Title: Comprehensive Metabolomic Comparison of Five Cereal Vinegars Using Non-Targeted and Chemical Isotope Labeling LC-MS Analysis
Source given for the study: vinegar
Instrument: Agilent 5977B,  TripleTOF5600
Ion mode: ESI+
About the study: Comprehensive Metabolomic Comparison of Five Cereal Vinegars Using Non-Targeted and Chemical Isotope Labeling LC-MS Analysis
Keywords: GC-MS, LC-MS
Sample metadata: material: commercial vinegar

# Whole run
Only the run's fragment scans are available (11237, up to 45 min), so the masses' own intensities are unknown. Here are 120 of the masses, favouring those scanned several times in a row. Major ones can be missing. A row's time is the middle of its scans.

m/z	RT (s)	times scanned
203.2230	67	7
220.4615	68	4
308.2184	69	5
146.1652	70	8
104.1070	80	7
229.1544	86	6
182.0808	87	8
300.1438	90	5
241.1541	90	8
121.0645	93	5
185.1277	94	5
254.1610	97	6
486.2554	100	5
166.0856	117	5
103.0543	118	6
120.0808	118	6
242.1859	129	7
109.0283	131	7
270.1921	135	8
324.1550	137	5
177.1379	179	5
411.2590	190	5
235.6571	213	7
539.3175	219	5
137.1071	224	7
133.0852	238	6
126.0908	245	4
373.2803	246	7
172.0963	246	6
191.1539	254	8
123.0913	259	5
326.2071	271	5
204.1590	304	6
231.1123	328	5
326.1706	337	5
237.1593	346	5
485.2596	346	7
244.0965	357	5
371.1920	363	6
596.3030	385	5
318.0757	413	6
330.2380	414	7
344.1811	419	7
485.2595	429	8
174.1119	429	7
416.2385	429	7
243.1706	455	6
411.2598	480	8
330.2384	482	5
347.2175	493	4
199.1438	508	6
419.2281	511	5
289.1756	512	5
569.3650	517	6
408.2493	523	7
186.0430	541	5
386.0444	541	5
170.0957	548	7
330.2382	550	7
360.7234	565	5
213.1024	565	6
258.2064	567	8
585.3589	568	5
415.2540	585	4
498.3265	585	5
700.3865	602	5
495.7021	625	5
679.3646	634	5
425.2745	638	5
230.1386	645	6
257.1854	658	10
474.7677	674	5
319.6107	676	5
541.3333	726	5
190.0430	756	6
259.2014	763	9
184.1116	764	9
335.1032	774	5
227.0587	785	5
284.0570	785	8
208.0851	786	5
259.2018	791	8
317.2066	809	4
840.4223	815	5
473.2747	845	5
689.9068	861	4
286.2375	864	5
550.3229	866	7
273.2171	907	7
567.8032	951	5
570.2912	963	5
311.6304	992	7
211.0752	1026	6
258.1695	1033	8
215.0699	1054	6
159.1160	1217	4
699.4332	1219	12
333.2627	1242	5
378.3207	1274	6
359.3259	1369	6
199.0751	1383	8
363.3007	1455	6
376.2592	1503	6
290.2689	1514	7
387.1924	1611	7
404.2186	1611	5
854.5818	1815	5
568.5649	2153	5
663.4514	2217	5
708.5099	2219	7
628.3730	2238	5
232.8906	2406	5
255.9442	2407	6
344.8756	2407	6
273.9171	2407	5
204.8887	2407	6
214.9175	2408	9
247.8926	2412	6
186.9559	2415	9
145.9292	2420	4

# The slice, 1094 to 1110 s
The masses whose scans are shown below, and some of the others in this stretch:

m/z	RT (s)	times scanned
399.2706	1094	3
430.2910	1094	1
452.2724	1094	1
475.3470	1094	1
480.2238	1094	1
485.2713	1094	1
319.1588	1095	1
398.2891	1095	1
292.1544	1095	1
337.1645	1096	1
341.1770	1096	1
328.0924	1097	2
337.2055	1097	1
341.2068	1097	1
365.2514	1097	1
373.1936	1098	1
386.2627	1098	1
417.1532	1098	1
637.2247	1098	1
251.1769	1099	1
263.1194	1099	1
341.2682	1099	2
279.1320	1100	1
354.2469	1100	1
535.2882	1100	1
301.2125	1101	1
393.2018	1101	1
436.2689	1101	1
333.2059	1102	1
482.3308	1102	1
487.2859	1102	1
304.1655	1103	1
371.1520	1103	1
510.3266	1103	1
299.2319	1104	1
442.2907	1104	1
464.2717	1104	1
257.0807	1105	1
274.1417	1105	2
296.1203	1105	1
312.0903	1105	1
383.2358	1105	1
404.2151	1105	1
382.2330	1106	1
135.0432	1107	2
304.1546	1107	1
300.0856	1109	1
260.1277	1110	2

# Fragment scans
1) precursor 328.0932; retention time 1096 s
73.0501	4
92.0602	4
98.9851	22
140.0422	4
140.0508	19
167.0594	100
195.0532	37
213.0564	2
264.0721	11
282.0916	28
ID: Fragments with one fitting formula: 140.0508 C10H6N+. No formula scored well. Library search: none.

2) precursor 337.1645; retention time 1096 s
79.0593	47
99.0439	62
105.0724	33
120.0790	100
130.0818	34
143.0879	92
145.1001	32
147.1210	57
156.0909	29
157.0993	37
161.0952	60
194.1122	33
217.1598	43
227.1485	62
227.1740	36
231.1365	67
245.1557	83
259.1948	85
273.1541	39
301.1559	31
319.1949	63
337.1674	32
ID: No formula scored well. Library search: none.

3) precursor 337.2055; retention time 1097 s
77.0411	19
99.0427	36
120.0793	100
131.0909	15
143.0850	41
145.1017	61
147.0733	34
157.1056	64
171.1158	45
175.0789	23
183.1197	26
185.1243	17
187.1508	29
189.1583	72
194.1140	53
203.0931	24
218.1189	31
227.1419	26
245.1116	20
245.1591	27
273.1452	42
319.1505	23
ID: Fragments with one fitting formula: 145.1017 C11H13+. No formula scored well. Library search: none.

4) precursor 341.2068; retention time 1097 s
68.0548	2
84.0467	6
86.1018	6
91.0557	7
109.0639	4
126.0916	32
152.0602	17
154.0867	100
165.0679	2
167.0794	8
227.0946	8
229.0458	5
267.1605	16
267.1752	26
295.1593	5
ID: Tentative formulas, best first: C17H29N2O5+, score 0.15. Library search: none.

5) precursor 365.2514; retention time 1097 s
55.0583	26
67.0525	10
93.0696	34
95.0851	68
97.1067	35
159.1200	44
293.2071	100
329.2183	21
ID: Fragments with one fitting formula: 95.0851 C7H11+, 93.0696 C7H9+. No formula scored well. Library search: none.

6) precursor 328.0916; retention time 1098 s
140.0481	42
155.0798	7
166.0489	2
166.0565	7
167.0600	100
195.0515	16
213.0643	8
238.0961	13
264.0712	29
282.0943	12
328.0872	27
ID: Likely formula C16H13N3O5 ([M+H]+, ion C16H14N3O5+). Estimated probability 0.98.
Candidates for C16H13N3O5 [M+H]+, with the chance of each:
O=C(O)CC(NC(=O)c1nccc2c1[nH]c1ccccc12)C(=O)O (in silico) (0.11)
O=C(O)CC(NC(=O)c1cc2c(cn1)[nH]c1ccccc12)C(=O)O (in silico) (0.04)
not listed (0.85)
Fragment ions:
m/z 140.0481 C7H8O3+•
m/z 167.0600 C11H7N2+

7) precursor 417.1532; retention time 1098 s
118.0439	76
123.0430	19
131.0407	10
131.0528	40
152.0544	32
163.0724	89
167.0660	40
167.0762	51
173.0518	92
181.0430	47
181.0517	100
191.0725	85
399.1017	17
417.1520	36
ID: Composition C22H25O8+; not identified further. This scan alone may not settle the call.

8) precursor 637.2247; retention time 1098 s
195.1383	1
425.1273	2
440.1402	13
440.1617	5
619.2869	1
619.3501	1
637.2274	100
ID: Tentative composition C32H38NaO12+. Estimated probability 0.69.
Candidates for C32H38O12 [M+Na]+, with the chance of each:
buddlenol C, COc1cc(C(O)C(CO)Oc2c(OC)cc(C3OCC4C(c5cc(OC)c(O)c(OC)c5)OCC34)cc2OC)ccc1O (0.23)
COc1cc(C(O)C(CO)Oc2c(OC)cc(C3OC(c4cc(OC)c(O)c(OC)c4)C4COCC34)cc2OC)ccc1O (0.15)
COc1cc(C2OCC3C(c4cc(OC)c(OC(CO)C(O)c5cccc(O)c5OC)c(OC)c4)OCC23)cc(OC)c1O (0.13)
COc1ccc(C(O)C(CO)Oc2c(OC)cc(C3OCC4C(c5cc(OC)c(O)c(OC)c5)OCC34)cc2OC)cc1O (0.12)
not listed (0.37)
Fragment ions:
m/z 195.1383 C12H19O2+
m/z 440.1617 C26H25NaO5+•
m/z 637.2274 C32H38NaO12+ precursor

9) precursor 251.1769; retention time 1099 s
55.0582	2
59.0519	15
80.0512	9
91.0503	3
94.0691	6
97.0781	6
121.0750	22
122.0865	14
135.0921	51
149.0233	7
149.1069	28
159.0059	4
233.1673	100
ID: Mass differences fit H2O to 233.1673. Fragments with one fitting formula: 149.1069 C9H13N2+. No formula scored well. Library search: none.

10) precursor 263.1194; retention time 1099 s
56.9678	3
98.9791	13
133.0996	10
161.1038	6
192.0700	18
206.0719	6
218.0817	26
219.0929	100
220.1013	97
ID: Tentative formulas, best first: C16H20ClO+, score 0.50. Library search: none.

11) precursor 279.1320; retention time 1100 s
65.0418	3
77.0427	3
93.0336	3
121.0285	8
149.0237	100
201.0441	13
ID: Tentative formulas, best first: C14H19N2O4+, score 0.20. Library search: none.

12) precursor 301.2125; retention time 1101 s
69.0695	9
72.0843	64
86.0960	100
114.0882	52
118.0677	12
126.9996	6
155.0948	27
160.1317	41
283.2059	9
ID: Fragments with one fitting formula: 86.0960 C5H12N+, 69.0695 C5H9+. No formula scored well. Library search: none.

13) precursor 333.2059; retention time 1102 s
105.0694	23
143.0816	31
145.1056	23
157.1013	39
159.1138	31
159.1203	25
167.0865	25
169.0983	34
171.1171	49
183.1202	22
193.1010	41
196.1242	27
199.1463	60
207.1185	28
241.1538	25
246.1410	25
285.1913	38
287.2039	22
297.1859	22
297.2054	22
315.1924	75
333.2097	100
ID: Mass differences fit 2 H2O to 297.1859. Fragments with one fitting formula: 171.1171 C13H15+, 157.1013 C12H13+, 143.0816 C6H11N2O2+, 105.0694 C8H9+. No formula scored well. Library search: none.

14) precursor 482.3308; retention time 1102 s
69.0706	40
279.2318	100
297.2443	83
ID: Composition C23H48NO9+; not identified further. This scan alone may not settle the call.

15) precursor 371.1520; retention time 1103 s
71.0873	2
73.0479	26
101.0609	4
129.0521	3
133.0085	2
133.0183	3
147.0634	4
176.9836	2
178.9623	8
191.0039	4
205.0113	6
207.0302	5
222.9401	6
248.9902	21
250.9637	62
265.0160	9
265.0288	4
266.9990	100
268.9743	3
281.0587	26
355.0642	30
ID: Likely siloxane background ion. Estimated probability 0.95.

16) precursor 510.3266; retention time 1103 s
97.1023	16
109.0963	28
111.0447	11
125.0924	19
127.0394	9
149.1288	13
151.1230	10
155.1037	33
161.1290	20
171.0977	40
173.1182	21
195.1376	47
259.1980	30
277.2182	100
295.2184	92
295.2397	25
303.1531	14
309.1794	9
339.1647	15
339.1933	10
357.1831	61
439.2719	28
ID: Tentative composition C24H48NO10+. This spectrum alone may not be enough to confirm it.

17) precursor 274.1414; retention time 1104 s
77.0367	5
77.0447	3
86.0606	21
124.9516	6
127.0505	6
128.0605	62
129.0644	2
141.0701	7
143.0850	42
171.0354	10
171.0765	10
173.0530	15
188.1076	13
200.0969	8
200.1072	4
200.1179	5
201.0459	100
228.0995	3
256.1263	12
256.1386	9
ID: Tentative composition C16H20NO3+. This scan alone may not settle the call. Much of the strong signal is not assigned to this ion.

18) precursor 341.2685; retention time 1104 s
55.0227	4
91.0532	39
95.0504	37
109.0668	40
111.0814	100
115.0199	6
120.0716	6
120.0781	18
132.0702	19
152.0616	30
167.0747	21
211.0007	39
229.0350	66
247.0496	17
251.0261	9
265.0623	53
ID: Fragments with one fitting formula: 111.0814 C7H11O+, 95.0504 C6H7O+. No formula scored well. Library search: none.

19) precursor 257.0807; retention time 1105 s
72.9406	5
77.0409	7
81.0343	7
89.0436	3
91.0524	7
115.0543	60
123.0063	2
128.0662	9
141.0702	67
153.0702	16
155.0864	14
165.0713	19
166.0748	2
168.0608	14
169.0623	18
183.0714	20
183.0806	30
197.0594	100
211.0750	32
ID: Likely formula C15H12O4 ([M+H]+, ion C15H13O4+). Estimated probability 0.82.
Fragment ions:
m/z 81.0343 C5H5O+
m/z 115.0543 C9H7+
m/z 141.0702 C11H9+
m/z 153.0702 C12H9+
m/z 155.0864 C12H11+
m/z 165.0713 C13H9+
m/z 183.0806 C13H11O+
m/z 197.0594 C13H9O2+
m/z 211.0750 C14H11O2+

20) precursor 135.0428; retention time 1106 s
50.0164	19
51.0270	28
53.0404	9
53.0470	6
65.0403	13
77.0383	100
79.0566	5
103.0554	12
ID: Likely formula C8H6O2 ([M+H]+, ion C8H7O2+). Estimated probability 0.79.
Fragment ions:
m/z 77.0383 C6H5+

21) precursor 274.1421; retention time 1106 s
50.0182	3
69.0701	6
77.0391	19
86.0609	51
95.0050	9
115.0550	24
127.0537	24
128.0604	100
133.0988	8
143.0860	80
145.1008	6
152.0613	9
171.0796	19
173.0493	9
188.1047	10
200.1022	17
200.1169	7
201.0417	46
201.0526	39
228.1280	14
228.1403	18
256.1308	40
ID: Tentative composition C16H20NO3+. This scan alone may not settle the call.

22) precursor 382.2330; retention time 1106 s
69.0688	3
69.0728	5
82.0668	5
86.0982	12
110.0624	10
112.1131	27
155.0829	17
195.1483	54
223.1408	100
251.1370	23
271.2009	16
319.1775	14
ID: Fragments with one fitting formula: 112.1131 C7H14N+. Tentative formulas, best first: C19H32N3O5+, score 0.31. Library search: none.

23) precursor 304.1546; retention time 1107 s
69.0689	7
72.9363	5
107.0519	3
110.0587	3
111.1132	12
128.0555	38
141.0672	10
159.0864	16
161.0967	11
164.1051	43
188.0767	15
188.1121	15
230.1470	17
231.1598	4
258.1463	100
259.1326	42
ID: Tentative composition C17H22NO4+. This scan alone may not settle the call.

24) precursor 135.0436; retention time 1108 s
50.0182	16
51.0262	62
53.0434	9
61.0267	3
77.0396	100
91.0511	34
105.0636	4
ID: Likely formula C8H6O2 ([M+H]+, ion C8H7O2+).

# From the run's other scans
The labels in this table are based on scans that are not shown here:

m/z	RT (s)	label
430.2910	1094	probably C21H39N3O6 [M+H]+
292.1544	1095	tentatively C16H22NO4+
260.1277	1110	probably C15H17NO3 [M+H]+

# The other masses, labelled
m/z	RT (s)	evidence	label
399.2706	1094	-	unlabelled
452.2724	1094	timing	probably [M+Na]+ of the molecule that gives 430.2910 (C21H39N3O6)
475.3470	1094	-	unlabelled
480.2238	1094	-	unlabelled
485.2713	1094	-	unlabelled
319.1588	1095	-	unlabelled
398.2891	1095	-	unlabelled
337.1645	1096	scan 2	unlabelled
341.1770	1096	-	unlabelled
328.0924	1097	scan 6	probably C16H13N3O5 [M+H]+
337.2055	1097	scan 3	unlabelled
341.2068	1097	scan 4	unlabelled
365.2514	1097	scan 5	unlabelled
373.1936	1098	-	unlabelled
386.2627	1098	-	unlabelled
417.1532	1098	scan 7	probably C22H25O8+
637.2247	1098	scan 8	tentatively C32H38NaO12+
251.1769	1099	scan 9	unlabelled
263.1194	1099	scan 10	unlabelled
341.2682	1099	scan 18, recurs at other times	unlabelled (perhaps background, or a peak's tail)
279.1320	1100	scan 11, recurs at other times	unlabelled (perhaps background, or a peak's tail)
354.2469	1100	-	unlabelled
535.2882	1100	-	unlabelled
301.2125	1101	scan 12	unlabelled
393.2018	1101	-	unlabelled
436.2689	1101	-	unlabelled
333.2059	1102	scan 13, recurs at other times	unlabelled (perhaps background, or a peak's tail)
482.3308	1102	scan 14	probably C23H48NO9+
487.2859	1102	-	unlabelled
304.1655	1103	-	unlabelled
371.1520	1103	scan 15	probably a siloxane background ion
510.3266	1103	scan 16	tentatively C24H48NO10+
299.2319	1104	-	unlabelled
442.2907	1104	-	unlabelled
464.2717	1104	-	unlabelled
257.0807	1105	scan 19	probably C15H12O4 [M+H]+
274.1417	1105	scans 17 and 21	tentatively C16H20NO3+ (the spectrum may be mixed)
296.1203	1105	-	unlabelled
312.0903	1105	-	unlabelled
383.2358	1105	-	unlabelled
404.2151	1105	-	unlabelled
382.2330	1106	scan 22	unlabelled
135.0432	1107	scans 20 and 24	probably C8H6O2 [M+H]+
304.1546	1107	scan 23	tentatively C17H22NO4+
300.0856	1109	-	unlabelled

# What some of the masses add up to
- At 1094 s, 2 masses probably come from one molecule, C21H39N3O6: 430.2910 [M+H]+ and 452.2724 [M+Na]+.